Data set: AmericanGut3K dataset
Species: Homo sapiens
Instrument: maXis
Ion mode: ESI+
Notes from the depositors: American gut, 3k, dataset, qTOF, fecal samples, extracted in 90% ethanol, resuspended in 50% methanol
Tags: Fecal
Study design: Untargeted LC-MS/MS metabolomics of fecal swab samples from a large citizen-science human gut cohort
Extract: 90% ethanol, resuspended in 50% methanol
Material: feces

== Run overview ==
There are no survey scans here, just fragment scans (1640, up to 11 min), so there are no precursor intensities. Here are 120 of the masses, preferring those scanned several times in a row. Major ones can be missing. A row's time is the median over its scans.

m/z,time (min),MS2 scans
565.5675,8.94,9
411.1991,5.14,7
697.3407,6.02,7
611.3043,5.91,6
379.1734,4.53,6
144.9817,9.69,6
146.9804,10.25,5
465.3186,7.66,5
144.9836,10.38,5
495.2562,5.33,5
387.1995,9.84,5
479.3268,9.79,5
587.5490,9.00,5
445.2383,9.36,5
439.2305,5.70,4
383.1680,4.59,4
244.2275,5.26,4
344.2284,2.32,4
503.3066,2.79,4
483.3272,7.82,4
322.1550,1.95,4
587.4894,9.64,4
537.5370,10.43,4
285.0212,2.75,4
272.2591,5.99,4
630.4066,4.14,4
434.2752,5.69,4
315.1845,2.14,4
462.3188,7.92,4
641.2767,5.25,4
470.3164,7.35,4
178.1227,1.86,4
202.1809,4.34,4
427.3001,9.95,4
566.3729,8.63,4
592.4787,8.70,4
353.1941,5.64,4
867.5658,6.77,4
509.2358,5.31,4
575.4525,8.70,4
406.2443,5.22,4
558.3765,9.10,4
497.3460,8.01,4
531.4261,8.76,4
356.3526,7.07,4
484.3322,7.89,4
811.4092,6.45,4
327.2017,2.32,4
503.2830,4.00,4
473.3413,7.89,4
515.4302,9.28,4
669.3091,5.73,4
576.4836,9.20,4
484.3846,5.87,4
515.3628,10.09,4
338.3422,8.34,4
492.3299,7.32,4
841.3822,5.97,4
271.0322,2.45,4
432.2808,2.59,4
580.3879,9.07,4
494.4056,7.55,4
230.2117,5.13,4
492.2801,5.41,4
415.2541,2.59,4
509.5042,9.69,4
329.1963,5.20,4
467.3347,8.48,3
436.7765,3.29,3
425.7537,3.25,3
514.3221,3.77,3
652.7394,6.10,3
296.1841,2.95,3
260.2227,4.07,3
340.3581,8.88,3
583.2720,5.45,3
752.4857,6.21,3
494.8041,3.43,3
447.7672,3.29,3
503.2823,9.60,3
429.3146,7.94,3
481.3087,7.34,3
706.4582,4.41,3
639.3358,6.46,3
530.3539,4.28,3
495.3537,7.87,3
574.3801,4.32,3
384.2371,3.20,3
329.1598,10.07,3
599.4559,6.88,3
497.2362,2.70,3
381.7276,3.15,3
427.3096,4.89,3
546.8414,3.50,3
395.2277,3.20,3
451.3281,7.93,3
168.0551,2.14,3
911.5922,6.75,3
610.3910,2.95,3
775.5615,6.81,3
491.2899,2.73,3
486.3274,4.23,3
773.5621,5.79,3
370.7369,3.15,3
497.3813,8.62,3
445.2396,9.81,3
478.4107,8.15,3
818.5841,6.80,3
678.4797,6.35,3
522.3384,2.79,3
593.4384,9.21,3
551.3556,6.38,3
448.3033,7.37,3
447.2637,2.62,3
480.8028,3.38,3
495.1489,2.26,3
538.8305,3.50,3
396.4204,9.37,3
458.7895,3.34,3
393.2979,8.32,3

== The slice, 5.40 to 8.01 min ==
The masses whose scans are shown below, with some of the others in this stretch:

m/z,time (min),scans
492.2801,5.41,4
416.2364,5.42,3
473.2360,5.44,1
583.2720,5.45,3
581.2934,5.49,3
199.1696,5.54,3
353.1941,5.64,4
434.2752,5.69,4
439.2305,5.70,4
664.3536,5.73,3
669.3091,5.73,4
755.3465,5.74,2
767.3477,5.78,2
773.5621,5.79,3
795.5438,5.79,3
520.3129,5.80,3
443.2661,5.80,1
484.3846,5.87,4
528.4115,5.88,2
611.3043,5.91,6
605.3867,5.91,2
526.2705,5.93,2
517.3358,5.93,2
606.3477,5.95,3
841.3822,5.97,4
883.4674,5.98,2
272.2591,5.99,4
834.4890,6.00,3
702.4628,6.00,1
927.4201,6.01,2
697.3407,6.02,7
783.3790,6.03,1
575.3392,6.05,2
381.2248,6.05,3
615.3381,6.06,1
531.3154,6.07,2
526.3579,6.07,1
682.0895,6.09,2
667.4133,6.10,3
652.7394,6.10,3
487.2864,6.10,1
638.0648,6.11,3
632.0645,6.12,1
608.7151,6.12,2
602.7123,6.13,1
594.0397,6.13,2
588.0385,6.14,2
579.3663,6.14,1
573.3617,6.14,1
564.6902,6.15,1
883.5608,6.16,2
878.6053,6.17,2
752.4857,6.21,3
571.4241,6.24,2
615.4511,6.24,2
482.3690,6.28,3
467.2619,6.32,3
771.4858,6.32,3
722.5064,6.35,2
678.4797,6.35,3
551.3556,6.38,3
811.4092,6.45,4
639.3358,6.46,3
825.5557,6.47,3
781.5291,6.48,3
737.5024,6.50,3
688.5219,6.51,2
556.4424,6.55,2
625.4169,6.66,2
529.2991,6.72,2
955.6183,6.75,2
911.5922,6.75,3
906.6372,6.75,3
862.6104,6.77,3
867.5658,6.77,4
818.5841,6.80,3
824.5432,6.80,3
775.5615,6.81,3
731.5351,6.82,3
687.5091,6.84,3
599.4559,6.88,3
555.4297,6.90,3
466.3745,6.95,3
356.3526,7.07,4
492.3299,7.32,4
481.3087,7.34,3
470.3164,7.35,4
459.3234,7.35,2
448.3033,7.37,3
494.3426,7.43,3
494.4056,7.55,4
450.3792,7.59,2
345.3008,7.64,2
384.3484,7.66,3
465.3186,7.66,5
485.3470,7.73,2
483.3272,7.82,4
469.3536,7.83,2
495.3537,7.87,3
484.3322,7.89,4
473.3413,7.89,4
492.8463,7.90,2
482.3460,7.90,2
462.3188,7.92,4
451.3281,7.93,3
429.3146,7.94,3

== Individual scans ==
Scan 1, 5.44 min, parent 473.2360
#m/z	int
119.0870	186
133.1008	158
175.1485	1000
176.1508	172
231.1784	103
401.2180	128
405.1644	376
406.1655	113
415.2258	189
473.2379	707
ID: Tentative composition C23H37O10+. A better scan would help confirm this.
Peak formulas, by exact mass:
  473.2379 C23H37O10+ (precursor)
  401.2180 C20H33O8+ loss of C3H4O2
  175.1485 C13H19+

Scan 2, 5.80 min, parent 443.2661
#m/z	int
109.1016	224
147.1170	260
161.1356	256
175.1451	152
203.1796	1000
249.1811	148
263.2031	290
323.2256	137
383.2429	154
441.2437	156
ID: Tentative composition C23H39O8+. A better scan would help confirm this.
Peak formulas, by exact mass:
  383.2429 C21H35O6+ loss of C2H4O2
  203.1796 C15H23+
  147.1170 C11H15+
  109.1016 C8H13+

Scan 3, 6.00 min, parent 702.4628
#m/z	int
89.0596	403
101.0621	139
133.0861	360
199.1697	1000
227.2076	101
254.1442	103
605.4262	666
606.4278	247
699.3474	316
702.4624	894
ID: Tentative composition C33H68NO14+.
Peak formulas, by exact mass:
  702.4624 C33H68NO14+ (precursor)
  605.4262 C32H61O10+
  199.1697 C12H23O2+
  89.0596 C4H9O2+

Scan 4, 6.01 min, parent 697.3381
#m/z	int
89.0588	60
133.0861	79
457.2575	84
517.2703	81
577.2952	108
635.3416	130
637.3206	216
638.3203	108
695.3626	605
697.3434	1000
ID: Tentative composition C33H54NaO14+. A better scan would help confirm this.

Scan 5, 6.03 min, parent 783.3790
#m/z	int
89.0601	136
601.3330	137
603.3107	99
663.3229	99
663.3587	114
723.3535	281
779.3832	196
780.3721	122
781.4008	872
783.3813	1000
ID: Mass differences fit C2H4O2 to 723.3535. Low-mass fragments fit 89.0601 C4H9O2+.

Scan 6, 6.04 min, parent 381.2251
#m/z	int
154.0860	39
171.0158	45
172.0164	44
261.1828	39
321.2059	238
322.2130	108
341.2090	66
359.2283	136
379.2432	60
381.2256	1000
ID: Tentative composition C19H34NaO6+. A better scan would help confirm this.

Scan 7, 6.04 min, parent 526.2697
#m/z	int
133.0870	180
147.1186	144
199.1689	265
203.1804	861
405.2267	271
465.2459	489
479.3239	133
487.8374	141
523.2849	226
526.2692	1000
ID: Unassigned.

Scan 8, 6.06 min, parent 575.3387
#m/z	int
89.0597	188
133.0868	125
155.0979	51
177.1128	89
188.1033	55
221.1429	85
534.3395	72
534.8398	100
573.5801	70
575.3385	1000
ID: Tentative composition C29H51O11+. A better scan would help confirm this.

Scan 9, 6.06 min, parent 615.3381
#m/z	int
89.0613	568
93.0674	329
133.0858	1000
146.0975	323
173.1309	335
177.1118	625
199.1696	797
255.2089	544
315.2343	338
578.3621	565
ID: Tentative composition C31H51O12+. A better scan would help confirm this.

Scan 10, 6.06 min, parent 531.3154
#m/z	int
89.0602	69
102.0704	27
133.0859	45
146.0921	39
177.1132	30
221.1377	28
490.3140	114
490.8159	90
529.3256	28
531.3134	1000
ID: Low-mass fragments fit 89.0602 C4H9O2+.

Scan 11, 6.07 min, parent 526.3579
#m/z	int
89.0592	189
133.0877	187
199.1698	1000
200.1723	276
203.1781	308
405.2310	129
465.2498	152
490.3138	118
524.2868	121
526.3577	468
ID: Tentative composition C25H52NO10+.
Peak formulas, by exact mass:
  526.3577 C25H52NO10+ (precursor)
  203.1781 C15H23+
  199.1698 C12H23O2+
  89.0592 C4H9O2+
Candidates for C25H48O10 [M+NH4]+, with the chance of each:
  CCCCCCCCCC(=O)OCCOCCOCCOCCOCCOCCOCC(=O)OC: 0.36
  CCCCCCCCCC(=O)OCCOCCOCCOCCOCCOCCOCCC(=O)O: 0.20
  none of these: 0.44

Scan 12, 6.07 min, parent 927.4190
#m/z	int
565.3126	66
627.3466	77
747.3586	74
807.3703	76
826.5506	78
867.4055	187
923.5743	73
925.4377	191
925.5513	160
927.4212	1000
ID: Mass differences fit C6H12O6 to 747.3586.

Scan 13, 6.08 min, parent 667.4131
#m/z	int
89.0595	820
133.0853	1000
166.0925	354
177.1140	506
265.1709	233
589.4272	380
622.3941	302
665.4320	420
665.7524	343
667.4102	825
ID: Low-mass fragments fit 89.0595 C4H9O2+.

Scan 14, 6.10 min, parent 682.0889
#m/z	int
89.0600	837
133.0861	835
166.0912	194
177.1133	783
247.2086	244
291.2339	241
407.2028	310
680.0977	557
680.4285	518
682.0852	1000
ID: Low-mass fragments fit 89.0600 C4H9O2+.

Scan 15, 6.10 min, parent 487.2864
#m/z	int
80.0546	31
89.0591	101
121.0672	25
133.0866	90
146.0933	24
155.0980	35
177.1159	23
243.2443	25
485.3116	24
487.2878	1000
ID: Low-mass fragments fit 89.0591 C4H9O2+.

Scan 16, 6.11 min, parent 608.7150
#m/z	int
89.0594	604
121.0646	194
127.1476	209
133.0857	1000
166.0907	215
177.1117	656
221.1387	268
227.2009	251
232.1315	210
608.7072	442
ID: Low-mass fragments fit 127.1476 C9H19+, 89.0594 C4H9O2+.

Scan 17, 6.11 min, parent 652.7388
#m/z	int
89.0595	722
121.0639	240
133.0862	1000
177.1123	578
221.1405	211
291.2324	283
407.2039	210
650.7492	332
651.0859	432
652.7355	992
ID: Low-mass fragments fit 89.0595 C4H9O2+.

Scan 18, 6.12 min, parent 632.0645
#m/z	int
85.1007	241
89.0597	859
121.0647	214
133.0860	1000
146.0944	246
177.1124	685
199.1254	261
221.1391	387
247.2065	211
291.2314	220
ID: Low-mass fragments fit 89.0597 C4H9O2+, 85.1007 C6H13+.

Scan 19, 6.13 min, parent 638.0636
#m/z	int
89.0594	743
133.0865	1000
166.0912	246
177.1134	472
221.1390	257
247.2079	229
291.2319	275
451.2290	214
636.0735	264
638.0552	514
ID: Low-mass fragments fit 89.0594 C4H9O2+.

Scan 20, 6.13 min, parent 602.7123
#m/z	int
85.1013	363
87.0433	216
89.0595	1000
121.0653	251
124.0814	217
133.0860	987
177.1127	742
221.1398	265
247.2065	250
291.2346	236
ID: Low-mass fragments fit 121.0653 C8H9O+, 89.0595 C4H9O2+, 87.0433 C4H7O2+, 85.1013 C6H13+.

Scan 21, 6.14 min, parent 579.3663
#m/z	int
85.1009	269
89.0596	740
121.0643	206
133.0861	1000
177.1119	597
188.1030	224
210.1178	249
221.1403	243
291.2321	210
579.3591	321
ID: Low-mass fragments fit 89.0596 C4H9O2+, 85.1009 C6H13+.

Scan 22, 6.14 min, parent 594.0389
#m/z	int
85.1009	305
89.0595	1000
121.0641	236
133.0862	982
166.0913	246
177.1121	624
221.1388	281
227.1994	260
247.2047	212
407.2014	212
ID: Low-mass fragments fit 89.0595 C4H9O2+, 85.1009 C6H13+.

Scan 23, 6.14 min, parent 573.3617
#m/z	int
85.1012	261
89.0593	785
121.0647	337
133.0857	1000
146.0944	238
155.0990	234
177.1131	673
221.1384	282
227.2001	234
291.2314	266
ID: Ion C30H53O10+, likely [M+H]+ of C30H52O10; structure open.
Peak formulas, by exact mass:
  291.2314 C19H31O2+
  227.2001 C14H27O2+
  221.1384 C10H21O5+
  121.0647 C8H9O+
  89.0593 C4H9O2+
  85.1012 C6H13+

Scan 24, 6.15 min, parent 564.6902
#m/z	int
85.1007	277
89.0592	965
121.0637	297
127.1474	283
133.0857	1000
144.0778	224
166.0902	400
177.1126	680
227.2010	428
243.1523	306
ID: Low-mass fragments fit 127.1474 C9H19+, 89.0592 C4H9O2+, 85.1007 C6H13+.

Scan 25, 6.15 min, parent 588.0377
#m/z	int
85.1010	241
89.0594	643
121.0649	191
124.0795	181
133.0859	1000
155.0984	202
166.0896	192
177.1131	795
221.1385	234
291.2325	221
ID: Low-mass fragments fit 121.0649 C8H9O+, 89.0594 C4H9O2+, 85.1010 C6H13+.

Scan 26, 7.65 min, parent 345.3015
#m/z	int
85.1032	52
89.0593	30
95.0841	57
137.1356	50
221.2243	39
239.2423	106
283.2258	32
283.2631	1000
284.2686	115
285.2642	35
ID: Tentatively 2-(2-hydroxyethoxy)ethyl hexadecanoate, CCCCCCCCCCCCCCCC(=O)OCCOCCO or a related isomer (C20H40O4, [M+H]+). Likely class: Fatty Acyls. A better scan would help confirm this.
Peak formulas, by exact mass:
  283.2631 C18H35O2+ loss of C2H6O2

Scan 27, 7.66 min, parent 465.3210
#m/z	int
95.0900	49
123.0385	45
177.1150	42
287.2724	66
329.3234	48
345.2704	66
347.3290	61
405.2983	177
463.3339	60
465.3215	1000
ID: Tentative composition C27H45O6+.

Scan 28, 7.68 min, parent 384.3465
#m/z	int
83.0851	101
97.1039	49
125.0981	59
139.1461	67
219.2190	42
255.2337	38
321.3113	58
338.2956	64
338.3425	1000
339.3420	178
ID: Ion C23H46NO3+, likely [M+H]+ of C23H45NO3; structure open.
Peak formulas, by exact mass:
  338.3425 C22H44NO+ loss of CH2O2
  83.0851 C6H11+

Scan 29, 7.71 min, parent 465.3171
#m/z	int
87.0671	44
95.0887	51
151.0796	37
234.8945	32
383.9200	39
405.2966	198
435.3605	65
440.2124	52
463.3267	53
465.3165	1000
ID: Tentative composition C25H46NaO6+. A better scan would help confirm this.

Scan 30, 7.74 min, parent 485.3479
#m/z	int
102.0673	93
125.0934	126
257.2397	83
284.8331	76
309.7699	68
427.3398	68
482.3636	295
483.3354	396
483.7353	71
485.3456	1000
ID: Tentative composition C27H49O7+. A better scan would help confirm this.

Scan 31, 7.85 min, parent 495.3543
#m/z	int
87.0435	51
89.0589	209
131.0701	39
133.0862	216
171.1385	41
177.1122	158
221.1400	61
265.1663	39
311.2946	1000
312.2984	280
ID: Tentative composition C24H52N2O6P+. A better scan would help confirm this.
Peak formulas, by exact mass:
  311.2946 C20H39O2+
  171.1385 C10H19O2+
  87.0435 C4H7O2+

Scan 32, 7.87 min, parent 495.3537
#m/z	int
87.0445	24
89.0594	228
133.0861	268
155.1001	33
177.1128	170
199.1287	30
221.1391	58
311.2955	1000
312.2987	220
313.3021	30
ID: Tentative composition C24H52N2O6P+. A better scan would help confirm this.
Peak formulas, by exact mass:
  311.2955 C20H39O2+

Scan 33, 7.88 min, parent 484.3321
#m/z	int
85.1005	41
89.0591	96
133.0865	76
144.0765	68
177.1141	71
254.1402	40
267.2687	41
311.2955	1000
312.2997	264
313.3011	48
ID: Low-mass fragments fit 89.0591 C4H9O2+.

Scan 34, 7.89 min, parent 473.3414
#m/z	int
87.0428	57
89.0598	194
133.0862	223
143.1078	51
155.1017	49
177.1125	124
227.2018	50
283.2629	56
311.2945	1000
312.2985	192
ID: Low-mass fragments fit 89.0598 C4H9O2+, 87.0428 C4H7O2+.

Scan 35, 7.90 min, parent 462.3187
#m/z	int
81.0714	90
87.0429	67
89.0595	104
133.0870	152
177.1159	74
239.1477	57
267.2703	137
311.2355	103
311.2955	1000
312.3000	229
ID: Tentative composition C27H44NO5+. A better scan would help confirm this.
Peak formulas, by exact mass:
  311.2955 C20H39O2+
  311.2355 C22H31O+
  87.0429 C4H7O2+
Candidates for C27H40O5 [M+NH4]+, with the chance of each:
  CC1CCC2(OC1)OC1CC3C4CCC5CC(O)CCC5(C)C4C(=O)C(=O)C3(C)C1C2C: 0.10
  CC1COC2(OC3CC4C5CCC6CC(O)CCC6(C)C5CC(=O)C4(C)C3C2C)C(=O)C1: 0.07
  Nummularogenin, CC1CCC2(OC1)OC1CC3C4CCC5CC(O)C(=O)CC5(C)C4CC(=O)C3(C)C1C2C: 0.03
  none of these: 0.80

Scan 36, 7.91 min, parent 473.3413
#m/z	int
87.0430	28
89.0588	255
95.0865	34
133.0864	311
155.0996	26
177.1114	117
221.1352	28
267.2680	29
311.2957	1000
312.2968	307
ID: Low-mass fragments fit 89.0588 C4H9O2+.

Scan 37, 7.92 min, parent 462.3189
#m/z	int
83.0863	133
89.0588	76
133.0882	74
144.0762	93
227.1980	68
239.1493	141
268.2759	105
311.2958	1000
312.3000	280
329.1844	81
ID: Tentative composition C27H44NO5+. A better scan would help confirm this.
Peak formulas, by exact mass:
  311.2958 C20H39O2+
  83.0863 C6H11+
Candidates for C27H40O5 [M+NH4]+, with the chance of each:
  CC1CCC2(OC1)OC1CC3C4CCC5CC(O)CCC5(C)C4C(=O)C(=O)C3(C)C1C2C: 0.08
  CC1COC2(OC3CC4C5CCC6CC(O)CCC6(C)C5CC(=O)C4(C)C3C2C)C(=O)C1: 0.06
  Nummularogenin, CC1CCC2(OC1)OC1CC3C4CCC5CC(O)C(=O)CC5(C)C4CC(=O)C3(C)C1C2C: 0.04
  CC1CCC2(OC1)OC1CC3C4CCC5=CC(O)C(O)CC5(C)C4CC(=O)C3(C)C1C2C: 0.03
  none of these: 0.79

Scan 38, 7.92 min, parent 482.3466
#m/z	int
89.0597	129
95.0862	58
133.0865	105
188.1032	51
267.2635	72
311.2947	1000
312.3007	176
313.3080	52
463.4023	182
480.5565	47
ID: Low-mass fragments fit 95.0862 C7H11+, 89.0597 C4H9O2+. Ranked ion formulas (unconfirmed): C27H48NO6+, score 0.44.

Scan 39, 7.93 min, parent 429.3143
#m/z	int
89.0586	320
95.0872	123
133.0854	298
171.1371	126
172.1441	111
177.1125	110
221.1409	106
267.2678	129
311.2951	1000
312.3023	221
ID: Low-mass fragments fit 89.0586 C4H9O2+.

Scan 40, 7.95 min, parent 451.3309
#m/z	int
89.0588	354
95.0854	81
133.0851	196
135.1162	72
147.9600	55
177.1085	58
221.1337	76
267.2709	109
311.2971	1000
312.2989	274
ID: Low-mass fragments fit 135.1162 C10H15+, 95.0854 C7H11+, 89.0588 C4H9O2+.

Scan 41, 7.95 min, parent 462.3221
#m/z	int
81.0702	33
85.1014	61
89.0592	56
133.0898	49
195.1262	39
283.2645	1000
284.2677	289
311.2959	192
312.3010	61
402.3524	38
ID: Tentative composition C27H44NO5+. A better scan would help confirm this.

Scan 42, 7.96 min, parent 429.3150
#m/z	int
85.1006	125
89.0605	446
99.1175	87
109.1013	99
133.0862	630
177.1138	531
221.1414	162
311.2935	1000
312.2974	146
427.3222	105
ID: Low-mass fragments fit 109.1013 C8H13+, 99.1175 C7H15+, 89.0605 C4H9O2+, 85.1006 C6H13+.

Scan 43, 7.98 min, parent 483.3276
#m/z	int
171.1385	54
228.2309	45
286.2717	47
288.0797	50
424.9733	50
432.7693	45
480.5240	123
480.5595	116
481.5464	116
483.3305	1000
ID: Tentative composition C25H48NaO7+. Another ion of the same compound would help confirm this.

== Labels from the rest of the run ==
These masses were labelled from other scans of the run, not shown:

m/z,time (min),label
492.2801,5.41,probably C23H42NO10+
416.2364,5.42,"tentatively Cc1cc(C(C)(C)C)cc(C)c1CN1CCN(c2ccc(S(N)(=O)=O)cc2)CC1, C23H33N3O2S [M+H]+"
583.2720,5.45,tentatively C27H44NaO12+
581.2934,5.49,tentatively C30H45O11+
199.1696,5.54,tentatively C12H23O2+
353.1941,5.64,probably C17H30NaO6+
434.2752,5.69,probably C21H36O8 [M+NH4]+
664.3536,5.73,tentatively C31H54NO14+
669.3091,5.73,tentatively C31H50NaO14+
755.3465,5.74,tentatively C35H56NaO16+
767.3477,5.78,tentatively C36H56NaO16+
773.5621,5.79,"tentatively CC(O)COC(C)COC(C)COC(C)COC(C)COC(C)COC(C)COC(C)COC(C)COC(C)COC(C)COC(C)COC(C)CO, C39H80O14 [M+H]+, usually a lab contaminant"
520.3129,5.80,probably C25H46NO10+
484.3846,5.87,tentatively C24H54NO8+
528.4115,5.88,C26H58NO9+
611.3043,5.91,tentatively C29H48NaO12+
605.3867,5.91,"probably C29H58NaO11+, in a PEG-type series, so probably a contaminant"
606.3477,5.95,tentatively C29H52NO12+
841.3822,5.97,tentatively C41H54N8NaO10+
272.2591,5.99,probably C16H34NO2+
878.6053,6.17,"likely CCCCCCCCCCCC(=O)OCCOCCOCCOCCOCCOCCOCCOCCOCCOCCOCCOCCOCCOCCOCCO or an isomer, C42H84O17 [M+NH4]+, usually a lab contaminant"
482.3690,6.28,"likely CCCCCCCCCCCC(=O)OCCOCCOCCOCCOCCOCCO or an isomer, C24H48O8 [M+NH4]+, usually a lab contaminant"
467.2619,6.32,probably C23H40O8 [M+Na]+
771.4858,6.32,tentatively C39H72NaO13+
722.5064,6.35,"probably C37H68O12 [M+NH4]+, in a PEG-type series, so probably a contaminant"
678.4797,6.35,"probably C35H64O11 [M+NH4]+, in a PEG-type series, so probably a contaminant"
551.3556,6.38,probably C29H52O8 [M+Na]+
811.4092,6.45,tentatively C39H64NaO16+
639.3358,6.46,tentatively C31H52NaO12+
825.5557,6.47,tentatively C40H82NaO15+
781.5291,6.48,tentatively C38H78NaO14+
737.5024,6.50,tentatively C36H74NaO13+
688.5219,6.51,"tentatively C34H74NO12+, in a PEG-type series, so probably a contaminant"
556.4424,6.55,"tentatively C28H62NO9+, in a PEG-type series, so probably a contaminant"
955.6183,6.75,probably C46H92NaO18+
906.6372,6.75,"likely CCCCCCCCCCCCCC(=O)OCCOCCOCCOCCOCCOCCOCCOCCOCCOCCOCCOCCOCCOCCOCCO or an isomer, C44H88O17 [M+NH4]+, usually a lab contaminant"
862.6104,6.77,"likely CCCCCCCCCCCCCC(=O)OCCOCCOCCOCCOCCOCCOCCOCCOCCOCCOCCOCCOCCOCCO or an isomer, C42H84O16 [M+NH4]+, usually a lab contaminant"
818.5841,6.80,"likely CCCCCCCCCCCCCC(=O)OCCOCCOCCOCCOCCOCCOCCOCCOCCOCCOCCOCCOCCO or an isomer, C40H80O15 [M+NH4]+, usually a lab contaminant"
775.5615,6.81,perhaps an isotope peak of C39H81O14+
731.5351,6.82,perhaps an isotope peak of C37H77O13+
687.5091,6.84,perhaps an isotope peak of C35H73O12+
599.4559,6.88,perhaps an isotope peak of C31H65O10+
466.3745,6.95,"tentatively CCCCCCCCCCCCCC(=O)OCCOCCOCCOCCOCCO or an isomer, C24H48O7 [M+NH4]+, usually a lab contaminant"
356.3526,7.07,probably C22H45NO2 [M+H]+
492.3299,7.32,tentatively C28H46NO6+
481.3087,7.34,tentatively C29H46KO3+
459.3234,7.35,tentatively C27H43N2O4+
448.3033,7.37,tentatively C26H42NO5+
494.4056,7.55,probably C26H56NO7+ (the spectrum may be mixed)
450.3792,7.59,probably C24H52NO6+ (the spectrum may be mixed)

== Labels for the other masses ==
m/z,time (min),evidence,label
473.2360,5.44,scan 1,tentatively C23H37O10+
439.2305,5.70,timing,probably [M+Na]+ of the molecule that gives 434.2752 (C21H36O8)
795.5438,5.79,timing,"probably [M+Na]+ of the molecule that gives 773.5621 (C39H80O14), usually a lab contaminant"
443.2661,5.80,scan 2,tentatively C23H39O8+
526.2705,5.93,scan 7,not assigned
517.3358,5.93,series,"probably an ethoxylated polymer, in a series 44.026 Da apart in neutral mass"
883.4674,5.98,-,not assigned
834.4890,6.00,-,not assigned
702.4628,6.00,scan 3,tentatively C33H68NO14+
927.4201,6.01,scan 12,not assigned
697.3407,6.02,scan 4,tentatively C33H54NaO14+
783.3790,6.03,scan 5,not assigned
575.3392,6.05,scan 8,tentatively C29H51O11+
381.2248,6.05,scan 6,tentatively C19H34NaO6+
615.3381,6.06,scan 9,tentatively C31H51O12+
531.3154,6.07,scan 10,not assigned
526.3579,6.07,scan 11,tentatively C25H52NO10+
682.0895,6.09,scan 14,not assigned
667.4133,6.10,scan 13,not assigned
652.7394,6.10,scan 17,not assigned
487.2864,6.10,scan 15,not assigned
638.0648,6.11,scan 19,not assigned
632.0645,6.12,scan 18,not assigned
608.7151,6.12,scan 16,not assigned
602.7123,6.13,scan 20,not assigned
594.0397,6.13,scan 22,not assigned
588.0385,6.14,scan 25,not assigned
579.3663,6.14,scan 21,not assigned
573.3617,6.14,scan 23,probably C30H52O10 [M+H]+
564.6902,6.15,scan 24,not assigned
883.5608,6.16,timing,"probably [M+Na]+ of the molecule that gives 878.6053 (C42H84O17), usually a lab contaminant"
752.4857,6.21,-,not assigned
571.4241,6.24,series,"probably an ethoxylated polymer, in a series 44.026 Da apart in neutral mass"
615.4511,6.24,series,"probably an ethoxylated polymer, in a series 44.026 Da apart in neutral mass"
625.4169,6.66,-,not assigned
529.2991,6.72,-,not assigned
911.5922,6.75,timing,"probably [M+Na]+ of the molecule that gives 906.6372 (C44H88O17), usually a lab contaminant"
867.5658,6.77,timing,"probably [M+Na]+ of the molecule that gives 862.6104 (C42H84O16), usually a lab contaminant"
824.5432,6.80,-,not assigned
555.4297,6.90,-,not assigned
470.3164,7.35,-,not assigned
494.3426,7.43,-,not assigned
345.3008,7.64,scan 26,"tentatively 2-(2-hydroxyethoxy)ethyl hexadecanoate or an isomer, C20H40O4 [M+H]+, usually a lab contaminant"
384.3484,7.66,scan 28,probably C23H45NO3 [M+H]+
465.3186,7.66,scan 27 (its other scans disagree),tentatively C27H45O6+
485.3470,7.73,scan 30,tentatively C27H49O7+
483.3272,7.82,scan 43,tentatively C25H48NaO7+
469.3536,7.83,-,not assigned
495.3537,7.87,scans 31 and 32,tentatively C24H52N2O6P+
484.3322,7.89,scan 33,not assigned
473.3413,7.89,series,"probably an ethoxylated polymer, in a series 44.026 Da apart in neutral mass"
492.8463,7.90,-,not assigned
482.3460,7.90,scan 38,not assigned
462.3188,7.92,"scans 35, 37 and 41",tentatively C27H44NO5+
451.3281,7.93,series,"probably an ethoxylated polymer, in a series 44.026 Da apart in neutral mass"
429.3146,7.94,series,"probably an ethoxylated polymer, in a series 44.026 Da apart in neutral mass"

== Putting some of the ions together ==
- At 5.69 min, 2 masses probably come from one molecule, C21H36O8: 434.2752 [M+NH4]+ and 439.2305 [M+Na]+.
- At 5.79 min, 2 masses probably come from one molecule, tentatively CC(O)COC(C)COC(C)COC(C)COC(C)COC(C)COC(C)COC(C)COC(C)COC(C)COC(C)COC(C)COC(C)CO (C39H80O14), usually a lab contaminant: 773.5621 [M+H]+ and 795.5438 [M+Na]+.
- At 6.17 min, 2 masses probably come from one molecule, likely CCCCCCCCCCCC(=O)OCCOCCOCCOCCOCCOCCOCCOCCOCCOCCOCCOCCOCCOCCOCCO or an isomer (C42H84O17), usually a lab contaminant: 878.6053 [M+NH4]+ and 883.5608 [M+Na]+.
- At 6.75 min, 2 masses probably come from one molecule, likely CCCCCCCCCCCCCC(=O)OCCOCCOCCOCCOCCOCCOCCOCCOCCOCCOCCOCCOCCOCCOCCO or an isomer (C44H88O17), usually a lab contaminant: 906.6372 [M+NH4]+ and 911.5922 [M+Na]+.
- At 6.77 min, 2 masses probably come from one molecule, likely CCCCCCCCCCCCCC(=O)OCCOCCOCCOCCOCCOCCOCCOCCOCCOCCOCCOCCOCCOCCO or an isomer (C42H84O16), usually a lab contaminant: 862.6104 [M+NH4]+ and 867.5658 [M+Na]+.